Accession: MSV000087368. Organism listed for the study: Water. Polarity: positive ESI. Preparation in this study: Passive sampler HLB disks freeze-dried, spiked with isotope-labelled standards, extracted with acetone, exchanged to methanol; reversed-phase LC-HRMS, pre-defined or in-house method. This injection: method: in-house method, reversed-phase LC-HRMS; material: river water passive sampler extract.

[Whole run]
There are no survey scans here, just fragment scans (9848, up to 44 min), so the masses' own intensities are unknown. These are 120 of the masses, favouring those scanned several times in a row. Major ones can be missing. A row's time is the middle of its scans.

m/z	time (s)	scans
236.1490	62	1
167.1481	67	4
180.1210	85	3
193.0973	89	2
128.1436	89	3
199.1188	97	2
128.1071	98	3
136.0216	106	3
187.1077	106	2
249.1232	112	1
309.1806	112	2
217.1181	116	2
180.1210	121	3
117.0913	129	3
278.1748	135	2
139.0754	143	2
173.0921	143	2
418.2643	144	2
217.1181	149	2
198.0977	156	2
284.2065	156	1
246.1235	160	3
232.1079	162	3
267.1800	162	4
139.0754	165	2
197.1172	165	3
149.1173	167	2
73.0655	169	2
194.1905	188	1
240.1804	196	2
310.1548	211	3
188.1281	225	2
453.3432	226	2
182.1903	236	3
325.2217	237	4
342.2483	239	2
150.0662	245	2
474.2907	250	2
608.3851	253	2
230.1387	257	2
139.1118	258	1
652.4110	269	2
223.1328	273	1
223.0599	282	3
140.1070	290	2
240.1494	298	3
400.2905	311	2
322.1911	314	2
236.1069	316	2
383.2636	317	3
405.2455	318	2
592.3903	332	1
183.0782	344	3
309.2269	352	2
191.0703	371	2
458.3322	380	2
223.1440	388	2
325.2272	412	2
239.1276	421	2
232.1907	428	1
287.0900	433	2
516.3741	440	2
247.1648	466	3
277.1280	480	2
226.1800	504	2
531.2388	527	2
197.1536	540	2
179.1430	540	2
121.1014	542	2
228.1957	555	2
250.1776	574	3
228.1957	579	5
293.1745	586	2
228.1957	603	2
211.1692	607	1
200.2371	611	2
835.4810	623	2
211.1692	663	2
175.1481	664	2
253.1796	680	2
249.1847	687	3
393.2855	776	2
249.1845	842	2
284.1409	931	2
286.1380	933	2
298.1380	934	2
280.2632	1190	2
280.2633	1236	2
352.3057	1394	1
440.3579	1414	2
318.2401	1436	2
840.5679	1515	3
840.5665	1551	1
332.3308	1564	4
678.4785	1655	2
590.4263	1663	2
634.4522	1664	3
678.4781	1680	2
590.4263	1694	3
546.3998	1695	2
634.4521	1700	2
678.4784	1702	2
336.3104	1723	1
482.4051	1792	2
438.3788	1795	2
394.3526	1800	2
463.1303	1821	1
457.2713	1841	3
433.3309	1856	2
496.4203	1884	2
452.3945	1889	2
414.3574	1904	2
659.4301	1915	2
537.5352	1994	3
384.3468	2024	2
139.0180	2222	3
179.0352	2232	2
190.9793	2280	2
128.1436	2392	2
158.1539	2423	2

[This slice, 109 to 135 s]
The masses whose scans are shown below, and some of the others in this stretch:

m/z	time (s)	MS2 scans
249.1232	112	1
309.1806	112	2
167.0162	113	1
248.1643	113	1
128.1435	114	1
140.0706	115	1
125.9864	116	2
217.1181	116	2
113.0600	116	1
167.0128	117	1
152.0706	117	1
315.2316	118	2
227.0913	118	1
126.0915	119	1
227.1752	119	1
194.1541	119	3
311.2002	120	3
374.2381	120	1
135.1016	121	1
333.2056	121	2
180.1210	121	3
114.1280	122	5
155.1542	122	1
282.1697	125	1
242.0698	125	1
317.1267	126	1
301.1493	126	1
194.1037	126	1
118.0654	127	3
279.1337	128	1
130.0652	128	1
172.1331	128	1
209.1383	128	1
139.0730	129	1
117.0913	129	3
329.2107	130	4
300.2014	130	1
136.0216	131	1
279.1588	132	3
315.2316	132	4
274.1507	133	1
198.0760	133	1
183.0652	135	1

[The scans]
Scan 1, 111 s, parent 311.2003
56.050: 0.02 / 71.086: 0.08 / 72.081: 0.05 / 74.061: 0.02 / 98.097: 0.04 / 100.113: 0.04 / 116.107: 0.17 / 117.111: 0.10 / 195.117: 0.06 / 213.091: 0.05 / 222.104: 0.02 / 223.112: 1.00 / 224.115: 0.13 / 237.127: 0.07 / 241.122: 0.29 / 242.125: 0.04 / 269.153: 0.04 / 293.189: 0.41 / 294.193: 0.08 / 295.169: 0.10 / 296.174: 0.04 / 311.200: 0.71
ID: [M+H]+ of C21H26O2: Cannabinol, CCCCCc1cc(O)c2c(c1)OC(C)(C)c1ccc(C)cc1-2, or an isomer much like it.
Ranked candidates for C21H26O2 [M+H]+:
  Cannabinol, CCCCCc1cc(O)c2c(c1)OC(C)(C)c1ccc(C)cc1-2, p=36%
  Cannabinodiol, C=C(C)c1ccc(C)cc1-c1c(O)cc(CCCCC)cc1O, p=5%
  6,6,10-trimethyl-3-pentylbenzo[c]chromen-1-ol, CCCCCc1cc(O)c2c(c1)OC(C)(C)c1cccc(C)c1-2, p=4%
  something else, p=55%
Assigned peaks:
  71.086: C5H11+
  195.117: C15H15+ (loss of C6H12O2)
  213.091: C14H13O2+ (loss of C7H14)
  223.112: C16H15O+ (loss of C5H12O)
  237.127: C17H17O+ (loss of C4H10O)
  241.122: C16H17O2+ (loss of C5H10)
  293.189: C21H25O+ (loss of H2O)
  295.169: C20H23O2+ (loss of CH4)
  311.200: C21H27O2+ precursor

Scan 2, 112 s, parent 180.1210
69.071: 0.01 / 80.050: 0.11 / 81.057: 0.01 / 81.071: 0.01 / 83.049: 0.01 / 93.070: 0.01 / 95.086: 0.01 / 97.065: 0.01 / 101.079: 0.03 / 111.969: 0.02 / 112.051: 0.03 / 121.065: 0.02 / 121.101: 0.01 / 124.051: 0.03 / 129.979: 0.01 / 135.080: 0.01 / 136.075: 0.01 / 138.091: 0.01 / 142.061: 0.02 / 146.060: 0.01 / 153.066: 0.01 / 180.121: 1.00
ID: Best ion formula, uncertain: C10H15N2O+. The selected precursor is its M+1 isotope peak.

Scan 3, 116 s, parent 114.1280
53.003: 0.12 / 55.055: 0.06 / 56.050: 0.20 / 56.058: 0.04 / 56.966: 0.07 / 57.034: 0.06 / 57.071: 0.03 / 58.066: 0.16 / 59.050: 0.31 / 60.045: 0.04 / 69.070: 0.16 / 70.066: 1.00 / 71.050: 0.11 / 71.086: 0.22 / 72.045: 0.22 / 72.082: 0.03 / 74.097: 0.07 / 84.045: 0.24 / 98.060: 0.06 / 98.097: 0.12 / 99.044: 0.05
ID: Likely formula C7H15N ([M+H]+, ion C7H16N+). This scan alone may not settle the call.
Assigned peaks:
  55.055: C4H7+ (loss of C3H9N)
  56.050: C3H6N+ (loss of C4H10)
  58.066: C3H8N+ (loss of C4H8)
  69.070: C5H9+ (loss of C2H7N)
  70.066: C4H8N+ (loss of C3H8)
  71.086: C5H11+ (loss of C2H5N)
  74.097: C4H12N+ (loss of C3H4)
  98.097: C6H12N+ (loss of CH4)

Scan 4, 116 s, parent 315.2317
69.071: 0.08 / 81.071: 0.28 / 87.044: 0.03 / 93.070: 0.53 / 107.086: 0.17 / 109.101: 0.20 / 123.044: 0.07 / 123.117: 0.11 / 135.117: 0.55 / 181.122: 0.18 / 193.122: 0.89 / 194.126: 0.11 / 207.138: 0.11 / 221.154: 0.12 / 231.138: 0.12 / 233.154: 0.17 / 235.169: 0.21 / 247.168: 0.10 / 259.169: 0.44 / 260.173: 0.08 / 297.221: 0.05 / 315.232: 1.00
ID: Likely formula C21H30O2 ([M+H]+, ion C21H31O2+).
Ranked candidates for C21H30O2 [M+H]+:
  delta9-Tetrahydrocannabinol, CCCCCc1cc(O)c2c(c1)OC(C)(C)C1CCC(C)=CC21, p=21%
  Cannabidiol, C=C(C)C1CCC(C)=CC1c1c(O)cc(CCCCC)cc1O, p=19%
  Isotetrahydrocannabinol, C=C(C)C1CCC2(C)CC1c1c(O)cc(CCCCC)cc1O2, p=4%
  C=C(C)C1CCC=C(C)C1c1c(O)cc(CCCCC)cc1O, p=4%
  CC=CC1CCC(C)=CC1c1c(O)cc(CCCCC)cc1O, p=4%
  something else, p=48%
Assigned peaks:
  69.071: C5H9+
  81.071: C6H9+
  93.070: C7H9+
  107.086: C8H11+
  109.101: C8H13+
  123.044: C7H7O2+ (loss of C14H24)
  123.117: C9H15+ (loss of C12H16O2)
  135.117: C10H15+ (loss of C11H16O2)
  181.122: C11H17O2+ (loss of C10H14)
  193.122: C12H17O2+ (loss of C9H14)
  207.138: C13H19O2+ (loss of C8H12)
  221.154: C14H21O2+ (loss of C7H10)
  231.138: C15H19O2+ (loss of C6H12)
  233.154: C15H21O2+ (loss of C6H10)
  235.169: C15H23O2+ (loss of C6H8)
  259.169: C17H23O2+ (loss of C4H8)
  297.221: C21H29O+ (loss of H2O)
  315.232: C21H31O2+ precursor

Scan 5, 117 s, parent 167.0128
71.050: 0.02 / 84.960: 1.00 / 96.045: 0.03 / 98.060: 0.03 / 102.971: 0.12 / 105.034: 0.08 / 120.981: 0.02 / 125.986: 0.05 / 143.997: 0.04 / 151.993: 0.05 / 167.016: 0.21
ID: Reads as inorganic or metal-containing ion.

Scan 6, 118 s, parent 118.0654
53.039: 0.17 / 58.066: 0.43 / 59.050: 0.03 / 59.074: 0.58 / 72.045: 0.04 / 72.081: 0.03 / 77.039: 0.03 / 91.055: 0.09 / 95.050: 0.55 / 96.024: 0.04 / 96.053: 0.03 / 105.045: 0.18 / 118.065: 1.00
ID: Best ion formula, uncertain: C8H8N+. This spectrum alone may not be enough to confirm it.

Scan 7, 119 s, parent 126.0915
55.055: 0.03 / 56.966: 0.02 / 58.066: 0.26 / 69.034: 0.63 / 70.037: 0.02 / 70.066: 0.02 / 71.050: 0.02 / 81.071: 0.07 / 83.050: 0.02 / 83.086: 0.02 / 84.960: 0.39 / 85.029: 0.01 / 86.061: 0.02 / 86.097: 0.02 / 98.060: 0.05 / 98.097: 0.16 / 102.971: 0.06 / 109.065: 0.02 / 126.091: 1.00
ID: Composition C7H12NO+; not identified further.
Assigned peaks:
  55.055: C4H7+ (loss of C3H5NO)
  58.066: C3H8N+ (loss of C4H4O)
  69.034: C4H5O+ (loss of C3H7N)
  81.071: C6H9+ (loss of CH3NO)
  98.060: C5H8NO+ (loss of C2H4)
  98.097: C6H12N+ (loss of CO)
  126.091: C7H12NO+ precursor

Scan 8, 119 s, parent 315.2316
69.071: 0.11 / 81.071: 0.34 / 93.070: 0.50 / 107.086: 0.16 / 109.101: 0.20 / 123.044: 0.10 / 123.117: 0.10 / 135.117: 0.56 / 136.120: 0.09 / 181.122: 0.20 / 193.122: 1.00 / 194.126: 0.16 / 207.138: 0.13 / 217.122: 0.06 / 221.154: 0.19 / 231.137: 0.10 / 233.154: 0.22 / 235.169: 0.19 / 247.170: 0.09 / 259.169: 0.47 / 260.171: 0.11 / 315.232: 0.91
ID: Likely formula C21H30O2 ([M+H]+, ion C21H31O2+).
Ranked candidates for C21H30O2 [M+H]+:
  delta9-Tetrahydrocannabinol, CCCCCc1cc(O)c2c(c1)OC(C)(C)C1CCC(C)=CC21, p=21%
  Cannabidiol, C=C(C)C1CCC(C)=CC1c1c(O)cc(CCCCC)cc1O, p=19%
  Isotetrahydrocannabinol, C=C(C)C1CCC2(C)CC1c1c(O)cc(CCCCC)cc1O2, p=4%
  C=C(C)C1CCC=C(C)C1c1c(O)cc(CCCCC)cc1O, p=4%
  CC=CC1CCC(C)=CC1c1c(O)cc(CCCCC)cc1O, p=4%
  something else, p=48%
Assigned peaks:
  69.071: C5H9+
  81.071: C6H9+
  93.070: C7H9+
  107.086: C8H11+
  109.101: C8H13+
  123.044: C7H7O2+ (loss of C14H24)
  123.117: C9H15+ (loss of C12H16O2)
  135.117: C10H15+ (loss of C11H16O2)
  181.122: C11H17O2+ (loss of C10H14)
  193.122: C12H17O2+ (loss of C9H14)
  207.138: C13H19O2+ (loss of C8H12)
  217.122: C14H17O2+ (loss of C7H14)
  221.154: C14H21O2+ (loss of C7H10)
  231.137: C15H19O2+ (loss of C6H12)
  233.154: C15H21O2+ (loss of C6H10)
  235.169: C15H23O2+ (loss of C6H8)
  259.169: C17H23O2+ (loss of C4H8)
  315.232: C21H31O2+ precursor

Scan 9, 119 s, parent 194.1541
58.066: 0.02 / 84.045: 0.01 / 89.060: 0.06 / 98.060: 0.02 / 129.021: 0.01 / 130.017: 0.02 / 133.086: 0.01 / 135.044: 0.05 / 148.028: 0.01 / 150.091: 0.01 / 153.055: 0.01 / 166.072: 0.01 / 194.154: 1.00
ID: Low-mass fragments fit 150.091 C9H12NO+, 98.060 C5H8NO+.

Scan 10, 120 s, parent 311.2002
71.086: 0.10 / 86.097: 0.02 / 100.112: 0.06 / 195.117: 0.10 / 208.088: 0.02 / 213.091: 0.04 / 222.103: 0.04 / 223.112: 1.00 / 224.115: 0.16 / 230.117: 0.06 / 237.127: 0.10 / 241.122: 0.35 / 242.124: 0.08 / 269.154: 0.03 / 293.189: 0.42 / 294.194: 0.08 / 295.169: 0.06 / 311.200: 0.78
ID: [M+H]+ of C21H26O2: Cannabinol, CCCCCc1cc(O)c2c(c1)OC(C)(C)c1ccc(C)cc1-2, or an isomer much like it. Likely class: Benzopyrans.
Ranked candidates for C21H26O2 [M+H]+:
  Cannabinol, CCCCCc1cc(O)c2c(c1)OC(C)(C)c1ccc(C)cc1-2, p=36%
  Cannabinodiol, C=C(C)c1ccc(C)cc1-c1c(O)cc(CCCCC)cc1O, p=5%
  6,6,10-trimethyl-3-pentylbenzo[c]chromen-1-ol, CCCCCc1cc(O)c2c(c1)OC(C)(C)c1cccc(C)c1-2, p=4%
  something else, p=55%
Assigned peaks:
  71.086: C5H11+
  195.117: C15H15+ (loss of C6H12O2)
  213.091: C14H13O2+ (loss of C7H14)
  223.112: C16H15O+ (loss of C5H12O)
  237.127: C17H17O+ (loss of C4H10O)
  241.122: C16H17O2+ (loss of C5H10)
  293.189: C21H25O+ (loss of H2O)
  295.169: C20H23O2+ (loss of CH4)
  311.200: C21H27O2+ precursor

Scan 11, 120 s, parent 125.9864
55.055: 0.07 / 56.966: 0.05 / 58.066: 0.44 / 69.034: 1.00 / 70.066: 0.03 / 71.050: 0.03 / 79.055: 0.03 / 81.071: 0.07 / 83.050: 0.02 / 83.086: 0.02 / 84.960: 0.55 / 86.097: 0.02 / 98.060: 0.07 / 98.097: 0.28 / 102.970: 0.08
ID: No annotation.

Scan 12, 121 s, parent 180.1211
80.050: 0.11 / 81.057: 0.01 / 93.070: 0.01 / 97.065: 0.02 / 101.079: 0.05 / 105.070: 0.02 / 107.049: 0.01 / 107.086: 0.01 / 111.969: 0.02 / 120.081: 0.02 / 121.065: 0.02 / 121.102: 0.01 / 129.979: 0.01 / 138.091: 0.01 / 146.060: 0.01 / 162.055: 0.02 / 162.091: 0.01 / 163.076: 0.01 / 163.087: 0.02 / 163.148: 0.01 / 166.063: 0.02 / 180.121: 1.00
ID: Best ion formula, uncertain: C10H15N2O+. The selected precursor is its M+1 isotope peak.

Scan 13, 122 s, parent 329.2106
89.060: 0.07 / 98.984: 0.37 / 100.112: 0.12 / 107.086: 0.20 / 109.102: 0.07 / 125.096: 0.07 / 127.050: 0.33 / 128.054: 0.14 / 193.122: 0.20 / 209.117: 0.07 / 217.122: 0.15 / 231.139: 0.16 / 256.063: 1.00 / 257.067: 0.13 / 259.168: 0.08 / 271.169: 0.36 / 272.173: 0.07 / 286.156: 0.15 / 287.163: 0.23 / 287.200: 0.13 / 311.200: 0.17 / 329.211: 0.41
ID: Likely formula C21H28O3 ([M+H]+, ion C21H29O3+).

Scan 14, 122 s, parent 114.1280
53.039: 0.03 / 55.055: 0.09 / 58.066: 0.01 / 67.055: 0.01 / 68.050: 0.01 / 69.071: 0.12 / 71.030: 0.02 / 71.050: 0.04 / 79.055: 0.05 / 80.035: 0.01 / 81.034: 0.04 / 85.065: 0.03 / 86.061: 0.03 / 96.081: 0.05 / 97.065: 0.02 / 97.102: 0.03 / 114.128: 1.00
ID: Composition C7H16N+; not identified further. This scan alone may not settle the call.

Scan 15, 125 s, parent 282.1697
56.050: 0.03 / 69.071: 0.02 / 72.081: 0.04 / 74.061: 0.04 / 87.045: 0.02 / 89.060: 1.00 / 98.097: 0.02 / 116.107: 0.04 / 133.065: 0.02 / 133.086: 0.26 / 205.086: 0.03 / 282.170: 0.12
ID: Composition C15H24NO4+; not identified further.
Assigned peaks:
  116.107: C6H14NO+ (loss of C9H10O3)
  282.170: C15H24NO4+ precursor

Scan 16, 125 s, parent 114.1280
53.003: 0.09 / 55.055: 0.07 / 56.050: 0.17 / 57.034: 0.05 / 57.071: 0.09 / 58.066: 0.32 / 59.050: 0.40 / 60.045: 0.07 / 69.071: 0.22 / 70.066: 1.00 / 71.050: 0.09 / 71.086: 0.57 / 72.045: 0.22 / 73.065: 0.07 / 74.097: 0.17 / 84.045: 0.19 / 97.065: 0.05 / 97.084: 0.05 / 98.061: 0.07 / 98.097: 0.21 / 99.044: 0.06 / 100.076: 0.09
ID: Likely formula C7H15N ([M+H]+, ion C7H16N+). This scan alone may not settle the call.
Ranked candidates for C7H15N [M+H]+:
  Azocane, C1CCCNCCC1, p=11%
  2,6-Dimethylpiperidine, CC1CCCC(C)N1, p=5%
  2-ethylpiperidine, CCC1CCCCN1, p=4%
  2,4-dimethylpiperidine, CC1CCNC(C)C1, p=4%
  something else, p=76%
Assigned peaks:
  55.055: C4H7+ (loss of C3H9N)
  56.050: C3H6N+ (loss of C4H10)
  57.071: C4H9+ (loss of C3H7N)
  58.066: C3H8N+ (loss of C4H8)
  69.071: C5H9+ (loss of C2H7N)
  70.066: C4H8N+ (loss of C3H8)
  71.086: C5H11+ (loss of C2H5N)
  74.097: C4H12N+ (loss of C3H4)
  98.097: C6H12N+ (loss of CH4)

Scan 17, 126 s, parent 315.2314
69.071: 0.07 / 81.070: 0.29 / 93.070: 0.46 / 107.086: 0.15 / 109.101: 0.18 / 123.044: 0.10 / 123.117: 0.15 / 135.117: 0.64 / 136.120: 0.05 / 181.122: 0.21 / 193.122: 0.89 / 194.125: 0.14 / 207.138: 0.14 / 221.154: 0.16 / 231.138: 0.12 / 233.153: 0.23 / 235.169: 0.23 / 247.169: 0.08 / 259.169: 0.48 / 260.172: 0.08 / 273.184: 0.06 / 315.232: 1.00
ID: Likely formula C21H30O2 ([M+H]+, ion C21H31O2+).
Ranked candidates for C21H30O2 [M+H]+:
  delta9-Tetrahydrocannabinol, CCCCCc1cc(O)c2c(c1)OC(C)(C)C1CCC(C)=CC21, p=21%
  Cannabidiol, C=C(C)C1CCC(C)=CC1c1c(O)cc(CCCCC)cc1O, p=19%
  Isotetrahydrocannabinol, C=C(C)C1CCC2(C)CC1c1c(O)cc(CCCCC)cc1O2, p=4%
  C=C(C)C1CCC=C(C)C1c1c(O)cc(CCCCC)cc1O, p=4%
  CC=CC1CCC(C)=CC1c1c(O)cc(CCCCC)cc1O, p=4%
  something else, p=48%
Assigned peaks:
  69.071: C5H9+
  81.070: C6H9+
  93.070: C7H9+
  107.086: C8H11+
  109.101: C8H13+
  123.044: C7H7O2+ (loss of C14H24)
  123.117: C9H15+ (loss of C12H16O2)
  135.117: C10H15+ (loss of C11H16O2)
  181.122: C11H17O2+ (loss of C10H14)
  193.122: C12H17O2+ (loss of C9H14)
  207.138: C13H19O2+ (loss of C8H12)
  221.154: C14H21O2+ (loss of C7H10)
  231.138: C15H19O2+ (loss of C6H12)
  233.153: C15H21O2+ (loss of C6H10)
  235.169: C15H23O2+ (loss of C6H8)
  247.169: C16H23O2+ (loss of C5H8)
  259.169: C17H23O2+ (loss of C4H8)
  273.184: C18H25O2+ (loss of C3H6)
  315.232: C21H31O2+ precursor

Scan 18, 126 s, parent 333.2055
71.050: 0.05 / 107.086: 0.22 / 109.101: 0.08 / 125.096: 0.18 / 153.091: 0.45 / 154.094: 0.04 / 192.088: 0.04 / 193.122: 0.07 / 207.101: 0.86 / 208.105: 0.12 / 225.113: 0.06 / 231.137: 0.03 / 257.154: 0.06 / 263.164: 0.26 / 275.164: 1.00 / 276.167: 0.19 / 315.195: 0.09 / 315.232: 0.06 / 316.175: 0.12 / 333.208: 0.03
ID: [M+H]+ of C20H28O4; a weak lead is Cannabichromanon, CCCCCc1cc(O)c2c(c1)OC(C)(C)C(CCC(C)=O)C2=O or something close to it. Likely class: Benzopyrans.
Ranked candidates for C20H28O4 [M+H]+:
  Cannabichromanon, CCCCCc1cc(O)c2c(c1)OC(C)(C)C(CCC(C)=O)C2=O, p=47%
  something else, p=53%
Assigned peaks:
  71.050: C4H7O+
  107.086: C8H11+
  109.101: C8H13+
  125.096: C8H13O+
  153.091: C9H13O2+ (loss of C11H16O2)
  193.122: C12H17O2+ (loss of C8H12O2)
  207.101: C12H15O3+ (loss of C8H14O)
  225.113: C12H17O4+ (loss of C8H12)
  257.154: C17H21O2+ (loss of C3H8O2)
  263.164: C16H23O3+ (loss of C4H6O)
  275.164: C17H23O3+ (loss of C3H6O)
  333.208: C20H29O4+ precursor

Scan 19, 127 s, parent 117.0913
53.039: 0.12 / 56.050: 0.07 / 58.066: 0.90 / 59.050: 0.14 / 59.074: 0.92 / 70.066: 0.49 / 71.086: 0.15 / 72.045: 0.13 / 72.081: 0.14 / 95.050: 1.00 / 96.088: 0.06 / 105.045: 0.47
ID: Neutral losses: CH2O2 to 71.086.

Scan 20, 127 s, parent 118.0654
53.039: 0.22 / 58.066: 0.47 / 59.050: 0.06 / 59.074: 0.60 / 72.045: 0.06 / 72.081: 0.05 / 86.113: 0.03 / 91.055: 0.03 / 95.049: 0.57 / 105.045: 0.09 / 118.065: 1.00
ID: Composition C8H8N+; not identified further.

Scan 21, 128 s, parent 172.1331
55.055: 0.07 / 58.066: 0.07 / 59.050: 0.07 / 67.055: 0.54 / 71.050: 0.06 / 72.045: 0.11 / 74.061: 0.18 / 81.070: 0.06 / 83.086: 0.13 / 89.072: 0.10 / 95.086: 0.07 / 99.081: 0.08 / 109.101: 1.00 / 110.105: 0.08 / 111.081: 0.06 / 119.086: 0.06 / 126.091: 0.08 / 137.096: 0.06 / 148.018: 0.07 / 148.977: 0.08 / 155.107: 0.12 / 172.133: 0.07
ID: Composition C9H18NO2+; not identified further.
Assigned peaks:
  55.055: C4H7+ (loss of C5H11NO2)
  59.050: C3H7O+ (loss of C6H11NO)
  67.055: C5H7+ (loss of C4H11NO2)
  71.050: C4H7O+ (loss of C5H11NO)
  81.070: C6H9+ (loss of C3H9NO2)
  83.086: C6H11+ (loss of C3H7NO2)
  95.086: C7H11+ (loss of C2H7NO2)
  99.081: C6H11O+ (loss of C3H7NO)
  109.101: C8H13+ (loss of CH5NO2)
  111.081: C7H11O+ (loss of C2H7NO)
  119.086: C9H11+ (loss of 2 H2O + NH3)
  137.096: C9H13O+ (loss of H2O + NH3)
  155.107: C9H15O2+ (loss of NH3)
  172.133: C9H18NO2+ precursor

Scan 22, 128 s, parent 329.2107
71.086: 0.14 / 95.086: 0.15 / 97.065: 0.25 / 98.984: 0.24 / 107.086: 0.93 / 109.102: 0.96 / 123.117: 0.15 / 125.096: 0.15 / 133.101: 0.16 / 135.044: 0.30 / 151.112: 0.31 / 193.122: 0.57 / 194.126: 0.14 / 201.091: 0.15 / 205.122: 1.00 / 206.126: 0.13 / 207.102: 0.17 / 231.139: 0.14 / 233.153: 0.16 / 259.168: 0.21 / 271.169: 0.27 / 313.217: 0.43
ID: Likely formula C21H28O3 ([M+H]+, ion C21H29O3+).
Assigned peaks:
  71.086: C5H11+
  95.086: C7H11+
  97.065: C6H9O+
  107.086: C8H11+
  109.102: C8H13+
  123.117: C9H15+
  125.096: C8H13O+
  133.101: C10H13+ (loss of C11H16O3)
  135.044: C8H7O2+ (loss of C13H22O)
  151.112: C10H15O+ (loss of C11H14O2)
  193.122: C12H17O2+ (loss of C9H12O)
  201.091: C13H13O2+ (loss of C8H16O)
  205.122: C13H17O2+ (loss of C8H12O)
  207.102: C12H15O3+ (loss of C9H14)
  231.139: C15H19O2+ (loss of C6H10O)
  233.153: C15H21O2+ (loss of C6H8O)
  271.169: C18H23O2+ (loss of C3H6O)

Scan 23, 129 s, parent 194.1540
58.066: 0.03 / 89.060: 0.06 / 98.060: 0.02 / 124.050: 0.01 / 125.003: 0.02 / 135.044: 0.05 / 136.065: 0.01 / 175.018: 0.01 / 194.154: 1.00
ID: Best ion formula, uncertain: C12H20NO+. This spectrum alone may not be enough to confirm it.

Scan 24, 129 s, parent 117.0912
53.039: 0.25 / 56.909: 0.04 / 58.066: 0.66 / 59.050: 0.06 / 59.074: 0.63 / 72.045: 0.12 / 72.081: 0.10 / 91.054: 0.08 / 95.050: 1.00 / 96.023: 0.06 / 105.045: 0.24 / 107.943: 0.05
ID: Likely formula C6H12O2 ([M+H]+, ion C6H13O2+). Some main peaks are unassigned, so the spectrum may be mixed.

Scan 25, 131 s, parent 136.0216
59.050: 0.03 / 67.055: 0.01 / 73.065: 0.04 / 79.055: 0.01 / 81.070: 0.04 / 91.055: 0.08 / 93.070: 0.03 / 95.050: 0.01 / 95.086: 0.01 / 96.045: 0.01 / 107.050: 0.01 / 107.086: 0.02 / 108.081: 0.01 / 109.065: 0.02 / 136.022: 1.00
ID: No annotation.

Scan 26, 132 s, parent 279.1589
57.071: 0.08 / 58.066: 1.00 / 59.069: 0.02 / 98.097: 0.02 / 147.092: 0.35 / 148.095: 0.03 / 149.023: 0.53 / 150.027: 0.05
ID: Likely formula C16H22O4 ([M+H]+, ion C16H23O4+). Some main peaks are unassigned, so the spectrum may be mixed.

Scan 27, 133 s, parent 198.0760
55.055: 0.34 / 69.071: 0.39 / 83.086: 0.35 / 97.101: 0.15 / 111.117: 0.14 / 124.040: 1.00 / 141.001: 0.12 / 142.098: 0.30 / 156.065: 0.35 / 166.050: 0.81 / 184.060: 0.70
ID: Composition C9H12NO4+; not identified further.
Assigned peaks:
  55.055: C4H7+ (loss of C5H5NO4)
  69.071: C5H9+ (loss of C4H3NO4)
  83.086: C6H11+ (loss of C3HNO4)
  124.040: C6H6NO2+ (loss of C3H6O2)
  156.065: C7H10NO3+ (loss of C2H2O)
  166.050: C8H8NO3+ (loss of CH4O)
  184.060: C8H10NO4+ (loss of CH2)

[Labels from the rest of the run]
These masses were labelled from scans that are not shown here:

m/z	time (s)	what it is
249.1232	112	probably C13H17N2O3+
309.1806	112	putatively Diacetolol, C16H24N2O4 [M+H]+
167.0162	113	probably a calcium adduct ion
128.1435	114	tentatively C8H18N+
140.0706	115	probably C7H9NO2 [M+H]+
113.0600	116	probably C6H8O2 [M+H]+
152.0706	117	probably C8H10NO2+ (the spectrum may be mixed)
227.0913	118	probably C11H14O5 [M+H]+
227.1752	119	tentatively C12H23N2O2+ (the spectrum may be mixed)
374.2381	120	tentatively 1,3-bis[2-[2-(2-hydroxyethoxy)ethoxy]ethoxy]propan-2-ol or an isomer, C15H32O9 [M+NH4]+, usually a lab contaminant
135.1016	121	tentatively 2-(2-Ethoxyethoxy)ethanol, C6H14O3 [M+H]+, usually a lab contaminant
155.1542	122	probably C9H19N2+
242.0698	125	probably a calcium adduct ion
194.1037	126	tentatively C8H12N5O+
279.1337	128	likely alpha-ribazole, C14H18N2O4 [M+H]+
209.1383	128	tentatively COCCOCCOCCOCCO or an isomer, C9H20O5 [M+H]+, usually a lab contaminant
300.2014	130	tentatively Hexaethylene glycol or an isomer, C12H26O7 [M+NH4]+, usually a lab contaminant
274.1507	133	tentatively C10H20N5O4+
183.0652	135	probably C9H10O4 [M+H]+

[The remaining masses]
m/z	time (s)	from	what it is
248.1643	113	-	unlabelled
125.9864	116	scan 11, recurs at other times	unlabelled (perhaps background, or a peak's tail)
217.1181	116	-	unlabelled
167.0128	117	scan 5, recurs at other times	probably an inorganic or metal-containing ion (perhaps background, or a peak's tail)
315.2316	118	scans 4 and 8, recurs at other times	probably C21H30O2 [M+H]+ (perhaps background, or a peak's tail)
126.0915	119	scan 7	C7H12NO+
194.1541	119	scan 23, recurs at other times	tentatively C12H20NO+ (perhaps background, or a peak's tail)
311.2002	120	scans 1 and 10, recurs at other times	Cannabinol or an isomer, C21H26O2 [M+H]+ (perhaps background, or a peak's tail)
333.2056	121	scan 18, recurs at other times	tentatively Cannabichromanon or an isomer, C20H28O4 [M+H]+ (perhaps background, or a peak's tail)
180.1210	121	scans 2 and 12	perhaps an isotope peak of C10H15N2O+
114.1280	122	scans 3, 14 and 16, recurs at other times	probably C7H15N [M+H]+ (perhaps background, or a peak's tail)
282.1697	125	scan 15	C15H24NO4+
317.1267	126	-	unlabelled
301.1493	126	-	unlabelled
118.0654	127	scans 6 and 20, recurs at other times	tentatively C8H8N+ (perhaps background, or a peak's tail)
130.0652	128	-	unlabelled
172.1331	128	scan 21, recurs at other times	C9H18NO2+ (perhaps background, or a peak's tail)
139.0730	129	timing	probably [M+Na]+ of the molecule that gives 117.0913 (C6H12O2)
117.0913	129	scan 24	probably C6H12O2 [M+H]+ (the spectrum may be mixed)
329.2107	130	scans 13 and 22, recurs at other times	probably C21H28O3 [M+H]+ (perhaps background, or a peak's tail)
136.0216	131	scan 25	unlabelled
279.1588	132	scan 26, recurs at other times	probably C16H22O4 [M+H]+ (the spectrum may be mixed) (perhaps background, or a peak's tail)
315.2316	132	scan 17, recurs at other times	probably C21H30O2 [M+H]+ (perhaps background, or a peak's tail)
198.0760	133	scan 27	C9H12NO4+

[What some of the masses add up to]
- At 129 s, 2 masses probably come from one molecule, C6H12O2: 117.0913 [M+H]+ and 139.0730 [M+Na]+.